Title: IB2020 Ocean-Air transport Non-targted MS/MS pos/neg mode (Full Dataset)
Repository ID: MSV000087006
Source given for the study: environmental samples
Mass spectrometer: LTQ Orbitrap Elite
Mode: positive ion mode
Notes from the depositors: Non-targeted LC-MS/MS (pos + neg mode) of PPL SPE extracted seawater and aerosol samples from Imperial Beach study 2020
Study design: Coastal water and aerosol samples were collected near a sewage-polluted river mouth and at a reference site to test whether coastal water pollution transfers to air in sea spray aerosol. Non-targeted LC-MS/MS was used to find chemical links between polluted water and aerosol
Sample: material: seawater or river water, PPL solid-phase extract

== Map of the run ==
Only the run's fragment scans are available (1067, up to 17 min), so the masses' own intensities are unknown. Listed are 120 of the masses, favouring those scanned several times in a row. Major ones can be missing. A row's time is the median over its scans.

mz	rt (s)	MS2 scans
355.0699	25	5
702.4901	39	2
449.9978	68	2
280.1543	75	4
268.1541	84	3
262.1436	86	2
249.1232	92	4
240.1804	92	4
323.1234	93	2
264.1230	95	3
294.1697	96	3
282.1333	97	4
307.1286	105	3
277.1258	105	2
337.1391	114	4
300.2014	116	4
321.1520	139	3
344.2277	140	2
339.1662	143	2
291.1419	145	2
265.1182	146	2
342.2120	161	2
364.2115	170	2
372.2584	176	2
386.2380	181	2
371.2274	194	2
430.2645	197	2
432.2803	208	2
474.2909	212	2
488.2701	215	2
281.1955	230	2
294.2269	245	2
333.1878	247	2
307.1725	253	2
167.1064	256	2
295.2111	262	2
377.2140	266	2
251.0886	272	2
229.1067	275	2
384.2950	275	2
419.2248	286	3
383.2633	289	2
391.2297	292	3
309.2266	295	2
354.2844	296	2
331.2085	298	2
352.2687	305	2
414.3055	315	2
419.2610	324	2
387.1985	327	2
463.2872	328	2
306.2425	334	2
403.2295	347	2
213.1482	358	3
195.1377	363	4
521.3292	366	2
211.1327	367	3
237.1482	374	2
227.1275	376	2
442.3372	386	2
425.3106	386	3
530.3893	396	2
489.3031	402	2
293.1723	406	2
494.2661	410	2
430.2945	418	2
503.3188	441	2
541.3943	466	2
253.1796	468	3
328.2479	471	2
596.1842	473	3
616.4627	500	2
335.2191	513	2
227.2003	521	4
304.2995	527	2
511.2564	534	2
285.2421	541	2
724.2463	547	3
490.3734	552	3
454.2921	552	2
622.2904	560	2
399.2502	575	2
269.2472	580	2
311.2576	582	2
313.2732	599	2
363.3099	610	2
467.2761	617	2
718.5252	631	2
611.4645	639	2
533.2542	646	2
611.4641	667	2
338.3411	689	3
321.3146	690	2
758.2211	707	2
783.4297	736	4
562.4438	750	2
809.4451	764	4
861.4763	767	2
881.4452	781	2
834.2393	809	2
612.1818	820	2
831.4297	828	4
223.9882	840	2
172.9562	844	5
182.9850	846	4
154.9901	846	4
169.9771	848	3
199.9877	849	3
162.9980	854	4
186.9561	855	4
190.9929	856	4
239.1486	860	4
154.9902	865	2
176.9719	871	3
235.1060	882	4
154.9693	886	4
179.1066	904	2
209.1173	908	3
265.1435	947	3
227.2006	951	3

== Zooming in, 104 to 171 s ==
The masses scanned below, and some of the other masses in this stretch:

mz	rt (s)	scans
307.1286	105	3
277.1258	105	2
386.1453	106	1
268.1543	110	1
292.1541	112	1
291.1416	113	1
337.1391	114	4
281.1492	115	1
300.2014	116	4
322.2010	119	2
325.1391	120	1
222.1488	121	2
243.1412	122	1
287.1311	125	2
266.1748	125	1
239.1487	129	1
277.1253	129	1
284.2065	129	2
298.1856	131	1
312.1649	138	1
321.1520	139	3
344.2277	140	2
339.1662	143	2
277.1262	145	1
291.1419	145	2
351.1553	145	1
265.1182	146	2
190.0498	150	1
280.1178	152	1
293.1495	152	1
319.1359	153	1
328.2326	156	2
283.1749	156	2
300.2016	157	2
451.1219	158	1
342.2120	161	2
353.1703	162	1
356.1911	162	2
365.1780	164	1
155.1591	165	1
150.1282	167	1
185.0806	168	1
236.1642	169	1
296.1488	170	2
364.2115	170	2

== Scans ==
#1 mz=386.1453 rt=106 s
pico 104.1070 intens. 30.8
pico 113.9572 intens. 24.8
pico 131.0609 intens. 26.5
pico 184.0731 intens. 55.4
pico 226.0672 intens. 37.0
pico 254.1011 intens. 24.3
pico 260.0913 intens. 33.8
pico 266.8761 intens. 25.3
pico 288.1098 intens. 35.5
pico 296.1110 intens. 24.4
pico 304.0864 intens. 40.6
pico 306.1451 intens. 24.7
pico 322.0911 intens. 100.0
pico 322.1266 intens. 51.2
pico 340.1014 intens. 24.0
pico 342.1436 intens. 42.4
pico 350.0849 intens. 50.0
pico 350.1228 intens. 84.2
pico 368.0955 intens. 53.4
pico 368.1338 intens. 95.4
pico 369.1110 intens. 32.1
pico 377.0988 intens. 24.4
Precursor loses H2O to 368.1338, 2 H2O to 350.1228, C2H6O to 340.1014, C5H8O4 to 254.1011.

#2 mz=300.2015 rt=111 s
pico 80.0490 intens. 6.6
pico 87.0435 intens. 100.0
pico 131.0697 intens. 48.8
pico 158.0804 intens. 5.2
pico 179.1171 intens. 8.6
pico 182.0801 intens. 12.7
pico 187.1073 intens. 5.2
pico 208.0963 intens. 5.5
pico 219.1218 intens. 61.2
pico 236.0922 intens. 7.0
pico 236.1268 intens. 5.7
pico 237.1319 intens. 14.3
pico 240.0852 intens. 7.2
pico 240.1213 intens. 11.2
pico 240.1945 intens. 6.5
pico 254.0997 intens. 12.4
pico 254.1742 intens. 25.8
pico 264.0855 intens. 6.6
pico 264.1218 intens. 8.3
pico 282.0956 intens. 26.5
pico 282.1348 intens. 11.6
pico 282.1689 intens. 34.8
[M+NH4]+ of C12H26O7; best candidate, uncertain: Hexaethylene glycol, OCCOCCOCCOCCOCCOCCO. A better scan would help confirm this. Confidence 0.57.
Ranked candidates for C12H26O7 [M+NH4]+: 57% Hexaethylene glycol, OCCOCCOCCOCCOCCOCCO; 43% other
Annotated peaks: 237.1319 C10H21O6+; 219.1218 C10H19O5+; 158.0804 C7H12NO3+; 131.0697 C6H11O3+; 87.0435 C4H7O2+

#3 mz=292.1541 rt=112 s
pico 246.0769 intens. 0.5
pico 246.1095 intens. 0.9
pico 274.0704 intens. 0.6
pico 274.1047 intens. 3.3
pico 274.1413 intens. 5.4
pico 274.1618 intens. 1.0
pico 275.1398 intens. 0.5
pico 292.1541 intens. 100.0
Ion formula probably C16H22NO4+. A better scan would help confirm this.

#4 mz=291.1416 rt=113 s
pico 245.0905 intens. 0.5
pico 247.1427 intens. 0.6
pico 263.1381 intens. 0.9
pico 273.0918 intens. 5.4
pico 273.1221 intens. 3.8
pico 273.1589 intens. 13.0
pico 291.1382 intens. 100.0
Ion formula probably C11H24NaO7+. Another ion of the same compound would help confirm this.

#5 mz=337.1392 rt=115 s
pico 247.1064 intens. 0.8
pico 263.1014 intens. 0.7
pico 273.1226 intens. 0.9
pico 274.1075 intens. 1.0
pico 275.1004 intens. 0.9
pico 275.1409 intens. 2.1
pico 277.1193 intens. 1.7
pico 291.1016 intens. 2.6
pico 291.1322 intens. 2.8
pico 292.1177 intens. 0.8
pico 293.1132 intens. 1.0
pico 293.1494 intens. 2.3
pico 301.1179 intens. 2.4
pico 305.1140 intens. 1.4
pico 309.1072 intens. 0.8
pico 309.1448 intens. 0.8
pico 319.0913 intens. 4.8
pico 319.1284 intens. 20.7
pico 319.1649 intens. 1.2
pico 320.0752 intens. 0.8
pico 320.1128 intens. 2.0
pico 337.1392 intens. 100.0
Ion formula probably C16H21N2O6+.

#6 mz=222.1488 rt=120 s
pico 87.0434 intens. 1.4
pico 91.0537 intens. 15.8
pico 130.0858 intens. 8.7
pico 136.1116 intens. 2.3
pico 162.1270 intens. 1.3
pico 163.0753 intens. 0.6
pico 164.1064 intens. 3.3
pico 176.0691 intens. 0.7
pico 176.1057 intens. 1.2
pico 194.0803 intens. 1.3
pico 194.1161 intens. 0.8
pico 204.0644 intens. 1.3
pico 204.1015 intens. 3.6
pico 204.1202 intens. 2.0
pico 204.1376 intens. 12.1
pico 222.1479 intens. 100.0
Ion formula C13H20NO2+; adduct and structure open. A better scan would help confirm this. Confidence 0.97.
Annotated peaks: 222.1479 precursor; 204.1376 C13H18NO+ (loss of H2O); 194.1161 C11H16NO2+ (loss of C2H4); 176.1057 C11H14NO+ (loss of C2H6O); 164.1064 C10H14NO+ (loss of C3H6O); 163.0753 C10H11O2+ (loss of C3H9N); 162.1270 C11H16N+ (loss of C2H4O2); 136.1116 C9H14N+ (loss of C4H6O2); 130.0858 C6H12NO2+ (loss of C7H8); 91.0537 C7H7+; 87.0434 C4H7O2+

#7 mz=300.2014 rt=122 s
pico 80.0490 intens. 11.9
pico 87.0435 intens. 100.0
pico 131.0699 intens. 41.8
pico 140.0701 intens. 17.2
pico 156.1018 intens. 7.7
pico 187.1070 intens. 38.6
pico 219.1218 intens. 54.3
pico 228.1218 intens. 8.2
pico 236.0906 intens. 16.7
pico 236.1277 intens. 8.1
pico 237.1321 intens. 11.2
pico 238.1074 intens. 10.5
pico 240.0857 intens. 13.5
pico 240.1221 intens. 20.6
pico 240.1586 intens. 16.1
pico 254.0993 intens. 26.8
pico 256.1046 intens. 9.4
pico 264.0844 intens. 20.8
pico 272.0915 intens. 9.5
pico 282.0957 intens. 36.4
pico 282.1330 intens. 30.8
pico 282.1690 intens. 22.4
Ion formula probably C12H30NO7+. A better scan would help confirm this.

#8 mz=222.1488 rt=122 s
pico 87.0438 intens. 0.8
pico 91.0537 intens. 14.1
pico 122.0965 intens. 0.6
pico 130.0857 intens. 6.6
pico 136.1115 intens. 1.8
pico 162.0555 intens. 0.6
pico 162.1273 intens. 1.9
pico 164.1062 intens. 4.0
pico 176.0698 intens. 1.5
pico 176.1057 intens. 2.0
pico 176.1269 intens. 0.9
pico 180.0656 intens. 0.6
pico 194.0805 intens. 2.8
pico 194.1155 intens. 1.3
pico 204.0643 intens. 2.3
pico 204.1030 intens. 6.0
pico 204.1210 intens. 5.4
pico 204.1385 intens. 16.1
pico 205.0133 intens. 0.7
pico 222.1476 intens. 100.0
Ion formula C13H20NO2+; adduct and structure open. A better scan would help confirm this.

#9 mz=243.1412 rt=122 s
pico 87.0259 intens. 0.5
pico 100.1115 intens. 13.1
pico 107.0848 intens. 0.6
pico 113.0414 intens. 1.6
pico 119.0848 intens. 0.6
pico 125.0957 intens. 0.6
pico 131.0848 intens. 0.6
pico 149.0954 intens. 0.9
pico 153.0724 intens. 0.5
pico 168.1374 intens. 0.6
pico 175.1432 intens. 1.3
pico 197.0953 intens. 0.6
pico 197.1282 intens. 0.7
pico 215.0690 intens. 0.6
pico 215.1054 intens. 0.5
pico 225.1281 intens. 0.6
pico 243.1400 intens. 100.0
Unknown.

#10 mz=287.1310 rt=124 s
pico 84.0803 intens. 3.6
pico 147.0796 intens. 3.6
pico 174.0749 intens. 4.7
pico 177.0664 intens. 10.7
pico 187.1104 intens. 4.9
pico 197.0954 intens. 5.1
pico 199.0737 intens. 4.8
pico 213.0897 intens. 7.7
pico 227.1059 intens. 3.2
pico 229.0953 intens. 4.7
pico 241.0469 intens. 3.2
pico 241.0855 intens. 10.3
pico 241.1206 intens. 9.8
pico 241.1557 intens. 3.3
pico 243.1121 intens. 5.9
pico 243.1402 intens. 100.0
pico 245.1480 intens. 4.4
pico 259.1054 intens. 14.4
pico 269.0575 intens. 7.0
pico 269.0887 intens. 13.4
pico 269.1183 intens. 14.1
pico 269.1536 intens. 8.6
Ranked ion formulas (unconfirmed): C14H23O4S+ 0.11. Precursor loses H2O to 269.1183, CO2 to 243.1402.

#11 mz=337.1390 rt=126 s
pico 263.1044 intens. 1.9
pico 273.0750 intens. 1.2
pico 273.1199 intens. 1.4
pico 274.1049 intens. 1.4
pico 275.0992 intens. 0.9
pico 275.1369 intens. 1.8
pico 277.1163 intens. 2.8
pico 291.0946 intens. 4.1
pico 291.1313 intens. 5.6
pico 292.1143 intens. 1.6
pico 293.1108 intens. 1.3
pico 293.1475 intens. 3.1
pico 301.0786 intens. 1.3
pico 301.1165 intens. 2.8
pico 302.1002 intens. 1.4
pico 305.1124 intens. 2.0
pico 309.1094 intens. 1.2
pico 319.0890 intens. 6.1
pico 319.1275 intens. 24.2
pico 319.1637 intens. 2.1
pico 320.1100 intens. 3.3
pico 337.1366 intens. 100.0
Ion formula probably C16H21N2O6+. Confidence 0.85.
Annotated peaks: 337.1366 precursor; 319.1275 C16H19N2O5+ (loss of H2O); 305.1124 C15H17N2O5+ (loss of CH4O); 302.1002 C16H16NO5+ (loss of H2O + NH3); 301.1165 C16H17N2O4+ (loss of 2 H2O); 293.1475 C15H21N2O4+ (loss of CO2); 293.1108 C14H17N2O5+ (loss of C2H4O); 277.1163 C14H17N2O4+ (loss of C2H4O2); 275.1369 C15H19N2O3+ (loss of CH2O3); 273.0750 C15H13O5+

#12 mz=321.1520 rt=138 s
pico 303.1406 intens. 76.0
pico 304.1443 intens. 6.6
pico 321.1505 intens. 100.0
Ion formula probably C17H22NO5+. What was isolated is the M+1 isotope of that ion.

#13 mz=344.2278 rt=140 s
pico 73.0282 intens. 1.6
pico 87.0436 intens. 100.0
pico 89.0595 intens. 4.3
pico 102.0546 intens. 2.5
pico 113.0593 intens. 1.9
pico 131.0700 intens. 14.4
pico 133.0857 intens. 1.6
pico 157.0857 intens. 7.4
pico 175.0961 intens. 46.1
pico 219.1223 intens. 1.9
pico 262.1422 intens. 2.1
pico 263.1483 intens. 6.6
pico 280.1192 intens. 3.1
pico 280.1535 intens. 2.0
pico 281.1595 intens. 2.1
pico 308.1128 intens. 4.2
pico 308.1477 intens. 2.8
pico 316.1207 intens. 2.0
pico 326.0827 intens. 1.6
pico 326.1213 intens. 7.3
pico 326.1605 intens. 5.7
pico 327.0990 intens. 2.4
Ion formula probably C14H34NO8+. Confidence 0.50.
Annotated peaks: 263.1483 C12H23O6+; 175.0961 C8H15O4+; 157.0857 C8H13O3+; 131.0700 C6H11O3+; 89.0595 C4H9O2+; 87.0436 C4H7O2+

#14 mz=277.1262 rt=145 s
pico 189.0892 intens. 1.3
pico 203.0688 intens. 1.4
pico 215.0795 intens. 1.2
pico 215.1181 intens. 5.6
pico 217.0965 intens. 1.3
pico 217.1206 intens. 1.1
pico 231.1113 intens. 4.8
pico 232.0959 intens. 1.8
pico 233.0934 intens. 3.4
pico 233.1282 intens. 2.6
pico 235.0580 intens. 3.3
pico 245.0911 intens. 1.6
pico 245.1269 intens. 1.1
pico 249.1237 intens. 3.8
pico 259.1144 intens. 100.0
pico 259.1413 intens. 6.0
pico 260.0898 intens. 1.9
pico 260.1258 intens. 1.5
Ranked ion formulas (unconfirmed): C16H21O2S+ 0.29. Precursor loses H2O to 259.1144.

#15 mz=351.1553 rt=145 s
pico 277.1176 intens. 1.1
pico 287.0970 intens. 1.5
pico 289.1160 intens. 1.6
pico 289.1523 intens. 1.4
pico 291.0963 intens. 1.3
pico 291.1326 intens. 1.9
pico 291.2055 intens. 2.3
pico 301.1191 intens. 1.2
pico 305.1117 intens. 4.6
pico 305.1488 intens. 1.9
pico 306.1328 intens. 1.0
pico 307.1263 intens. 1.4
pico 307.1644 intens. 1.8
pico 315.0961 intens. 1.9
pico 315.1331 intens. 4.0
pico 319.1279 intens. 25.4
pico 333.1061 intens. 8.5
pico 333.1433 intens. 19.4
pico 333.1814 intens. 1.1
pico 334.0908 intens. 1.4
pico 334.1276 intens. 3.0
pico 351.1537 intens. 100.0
Ion formula probably C17H23N2O6+. Confidence 0.75.
Annotated peaks: 351.1537 precursor; 334.1276 C17H20NO6+ (loss of NH3); 333.1433 C17H21N2O5+ (loss of H2O); 319.1279 C16H19N2O5+ (loss of CH4O); 315.1331 C17H19N2O4+ (loss of 2 H2O); 307.1644 C16H23N2O4+ (loss of CO2); 307.1263 C15H19N2O5+ (loss of C2H4O); 306.1328 C16H20NO5+ (loss of CH3NO); 305.1488 C16H21N2O4+ (loss of CH2O2); 305.1117 C15H17N2O5+ (loss of C2H6O); 291.1326 C15H19N2O4+ (loss of C2H4O2); 291.0963 C14H15N2O5+ (loss of C3H8O); 289.1523 C16H21N2O3+ (loss of CH2O3); 289.1160 C15H17N2O4+ (loss of C2H6O2); 277.1176 C14H17N2O4+ (loss of C3H6O2)

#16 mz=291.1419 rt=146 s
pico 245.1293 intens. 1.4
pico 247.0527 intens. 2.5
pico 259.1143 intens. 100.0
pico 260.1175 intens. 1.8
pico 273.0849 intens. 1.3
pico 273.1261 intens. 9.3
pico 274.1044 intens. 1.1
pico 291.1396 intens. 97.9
Ranked ion formulas (unconfirmed): C17H23O2S+ 0.17. Precursor loses CH4O to 259.1143.

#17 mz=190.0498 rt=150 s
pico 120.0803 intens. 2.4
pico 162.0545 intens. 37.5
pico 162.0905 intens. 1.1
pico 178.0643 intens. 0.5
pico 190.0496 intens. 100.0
[M+H]+ of C10H7NO3; best candidate, uncertain: Kynurenic acid, O=C(O)c1cc(=O)c2ccccc2[nH]1. Confidence 0.61.
Ranked candidates for C10H7NO3 [M+H]+: 61% Kynurenic acid, O=C(O)c1cc(=O)c2ccccc2[nH]1; 5% 8-hydroxy-2-quinolinecarboxylic acid, O=C(O)c1ccc2cccc(O)c2n1; 34% other
Annotated peaks: 190.0496 precursor; 162.0545 C9H8NO2+ (loss of CO)

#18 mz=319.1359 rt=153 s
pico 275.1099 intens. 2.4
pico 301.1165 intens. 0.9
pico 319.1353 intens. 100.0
Ion formula probably C12H24NaO8+.

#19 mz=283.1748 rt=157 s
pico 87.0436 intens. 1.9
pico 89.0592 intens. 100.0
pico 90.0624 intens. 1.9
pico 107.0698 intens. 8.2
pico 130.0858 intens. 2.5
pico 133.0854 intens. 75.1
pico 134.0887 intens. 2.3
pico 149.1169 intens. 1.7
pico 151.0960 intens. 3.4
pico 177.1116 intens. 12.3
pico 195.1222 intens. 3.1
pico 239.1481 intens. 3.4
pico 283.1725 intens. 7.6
C12H26O7, seen as [M+H]+. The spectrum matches Hexaethylene glycol, OCCOCCOCCOCCOCCOCCO (MSI level 2). Belongs to Organic oxygen compounds / Organooxygen compounds.
Annotated peaks: 283.1725 precursor; 239.1481 C10H23O6+ (loss of C2H4O); 195.1222 C8H19O5+ (loss of C4H8O2); 177.1116 C8H17O4+; 151.0960 C6H15O4+; 133.0854 C6H13O3+; 89.0592 C4H9O2+; 87.0436 C4H7O2+

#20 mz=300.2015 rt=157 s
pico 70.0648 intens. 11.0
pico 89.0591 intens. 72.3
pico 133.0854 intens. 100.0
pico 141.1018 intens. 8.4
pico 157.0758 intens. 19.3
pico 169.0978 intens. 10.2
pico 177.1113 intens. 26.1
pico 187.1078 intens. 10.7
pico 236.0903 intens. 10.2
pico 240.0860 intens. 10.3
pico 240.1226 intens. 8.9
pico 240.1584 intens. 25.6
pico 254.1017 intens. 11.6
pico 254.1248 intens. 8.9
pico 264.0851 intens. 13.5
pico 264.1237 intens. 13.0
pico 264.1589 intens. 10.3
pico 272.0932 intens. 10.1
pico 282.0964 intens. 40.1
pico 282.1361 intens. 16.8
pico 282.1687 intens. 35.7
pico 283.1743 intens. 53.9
Elutes with scan 19, and together they fit one molecule, C12H26O7, as [M+H]+ there and [M+NH4]+ here. [M+NH4]+ of C12H26O7; best candidate, uncertain: Hexaethylene glycol, OCCOCCOCCOCCOCCOCCO.

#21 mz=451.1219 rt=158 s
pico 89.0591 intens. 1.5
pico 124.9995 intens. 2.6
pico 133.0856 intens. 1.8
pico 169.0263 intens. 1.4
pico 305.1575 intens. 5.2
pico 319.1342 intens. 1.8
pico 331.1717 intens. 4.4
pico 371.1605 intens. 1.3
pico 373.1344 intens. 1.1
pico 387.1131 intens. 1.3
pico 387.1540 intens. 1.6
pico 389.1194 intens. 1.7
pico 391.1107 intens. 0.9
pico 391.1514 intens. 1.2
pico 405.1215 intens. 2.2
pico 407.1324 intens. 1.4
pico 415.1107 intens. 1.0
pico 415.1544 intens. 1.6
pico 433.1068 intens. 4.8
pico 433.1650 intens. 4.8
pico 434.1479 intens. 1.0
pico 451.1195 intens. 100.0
By mass alone: 133.0856 C6H13O3+, 89.0591 C4H9O2+. Commonly read as 133.0856 (polyethylene glycol unit), 89.0591 (polyethylene glycol unit), though other structures fit.

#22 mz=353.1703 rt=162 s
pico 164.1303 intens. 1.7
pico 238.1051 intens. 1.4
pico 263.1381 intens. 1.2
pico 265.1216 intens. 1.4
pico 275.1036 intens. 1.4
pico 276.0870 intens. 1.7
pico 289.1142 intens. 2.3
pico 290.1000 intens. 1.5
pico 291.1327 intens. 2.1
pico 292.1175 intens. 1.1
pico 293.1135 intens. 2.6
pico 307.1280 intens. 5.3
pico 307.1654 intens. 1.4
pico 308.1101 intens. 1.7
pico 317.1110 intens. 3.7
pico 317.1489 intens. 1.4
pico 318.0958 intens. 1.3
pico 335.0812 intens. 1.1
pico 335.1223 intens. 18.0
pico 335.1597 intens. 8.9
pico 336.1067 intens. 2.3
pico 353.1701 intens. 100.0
Ion formula C17H25N2O6+; adduct and structure open. Another ion of the same compound would help confirm this.

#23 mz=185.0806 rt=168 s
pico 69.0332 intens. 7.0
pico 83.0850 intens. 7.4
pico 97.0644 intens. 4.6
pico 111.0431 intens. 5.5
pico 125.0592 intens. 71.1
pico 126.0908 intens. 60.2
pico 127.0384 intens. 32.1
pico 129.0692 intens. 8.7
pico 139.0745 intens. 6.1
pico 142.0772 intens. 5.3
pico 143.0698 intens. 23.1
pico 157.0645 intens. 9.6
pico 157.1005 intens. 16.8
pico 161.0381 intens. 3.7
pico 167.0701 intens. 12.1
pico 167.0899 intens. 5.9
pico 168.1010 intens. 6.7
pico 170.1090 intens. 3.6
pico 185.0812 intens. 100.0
Likely formula C9H12O4 ([M+H]+, ion C9H13O4+). Confidence 0.73.
Annotated peaks: 185.0812 precursor; 167.0701 C9H11O3+ (loss of H2O); 143.0698 C7H11O3+ (loss of C2H2O); 139.0745 C8H11O2+ (loss of CH2O2); 127.0384 C6H7O3+ (loss of C3H6O); 125.0592 C7H9O2+ (loss of C2H4O2); 111.0431 C6H7O2+ (loss of C3H6O2); 97.0644 C6H9O+ (loss of C3H4O3); 83.0850 C6H11+; 69.0332 C4H5O+

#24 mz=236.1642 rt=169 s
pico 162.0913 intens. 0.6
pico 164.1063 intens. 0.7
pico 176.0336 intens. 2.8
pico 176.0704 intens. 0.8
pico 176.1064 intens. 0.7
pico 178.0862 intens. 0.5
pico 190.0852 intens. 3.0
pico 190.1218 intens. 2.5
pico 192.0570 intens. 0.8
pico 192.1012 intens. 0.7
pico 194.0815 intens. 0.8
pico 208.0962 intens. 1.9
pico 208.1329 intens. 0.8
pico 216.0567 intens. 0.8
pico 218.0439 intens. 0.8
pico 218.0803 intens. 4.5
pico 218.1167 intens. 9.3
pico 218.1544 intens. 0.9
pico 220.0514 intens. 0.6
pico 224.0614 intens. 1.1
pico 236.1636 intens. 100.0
Ion formula probably C14H22NO2+. A better scan would help confirm this.

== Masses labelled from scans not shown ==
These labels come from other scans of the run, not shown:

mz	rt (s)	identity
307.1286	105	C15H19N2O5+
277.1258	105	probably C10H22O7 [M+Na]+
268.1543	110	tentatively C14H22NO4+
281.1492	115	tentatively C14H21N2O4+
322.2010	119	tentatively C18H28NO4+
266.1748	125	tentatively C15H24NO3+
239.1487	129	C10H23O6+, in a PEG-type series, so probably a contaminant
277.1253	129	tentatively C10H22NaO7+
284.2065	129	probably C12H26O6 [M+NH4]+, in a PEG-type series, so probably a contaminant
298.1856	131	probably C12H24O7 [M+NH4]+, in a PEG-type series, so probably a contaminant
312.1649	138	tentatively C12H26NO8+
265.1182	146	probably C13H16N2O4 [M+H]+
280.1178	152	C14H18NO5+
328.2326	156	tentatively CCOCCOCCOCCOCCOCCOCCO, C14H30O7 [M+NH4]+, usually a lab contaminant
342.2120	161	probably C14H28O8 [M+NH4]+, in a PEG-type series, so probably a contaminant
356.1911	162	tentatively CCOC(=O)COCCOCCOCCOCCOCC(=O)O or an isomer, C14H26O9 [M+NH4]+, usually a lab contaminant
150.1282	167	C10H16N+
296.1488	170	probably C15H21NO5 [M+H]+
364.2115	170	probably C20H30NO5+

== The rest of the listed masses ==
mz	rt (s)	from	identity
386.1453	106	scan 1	unknown
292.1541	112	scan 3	tentatively C16H22NO4+
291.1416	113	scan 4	tentatively C11H24NaO7+
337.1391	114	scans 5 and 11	tentatively C16H21N2O6+
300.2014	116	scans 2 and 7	tentatively Hexaethylene glycol, C12H26O7 [M+NH4]+, usually a lab contaminant
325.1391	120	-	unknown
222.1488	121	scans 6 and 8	probably C13H20NO2+
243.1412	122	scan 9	unknown
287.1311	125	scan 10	unknown
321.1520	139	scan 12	perhaps an isotope peak of C17H22NO5+
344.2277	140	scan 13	tentatively C14H34NO8+
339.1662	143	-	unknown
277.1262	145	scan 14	unknown
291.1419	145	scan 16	unknown
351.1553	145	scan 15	tentatively C17H23N2O6+
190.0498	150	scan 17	tentatively Kynurenic acid, C10H7NO3 [M+H]+
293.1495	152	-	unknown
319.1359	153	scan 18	tentatively C12H24NaO8+
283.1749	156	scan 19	putatively Hexaethylene glycol, C12H26O7 [M+H]+, usually a lab contaminant
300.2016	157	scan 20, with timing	probably [M+NH4]+ of the molecule that gives 283.1749 (putatively Hexaethylene glycol), usually a lab contaminant
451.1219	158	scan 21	unknown
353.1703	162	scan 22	probably C17H25N2O6+
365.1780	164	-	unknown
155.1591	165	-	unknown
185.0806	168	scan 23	probably C9H12O4 [M+H]+
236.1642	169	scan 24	tentatively C14H22NO2+

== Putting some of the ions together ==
- At 156 s, 2 masses probably come from one molecule, putatively Hexaethylene glycol (C12H26O7), usually a lab contaminant: 283.1749 [M+H]+ and 300.2016 [M+NH4]+.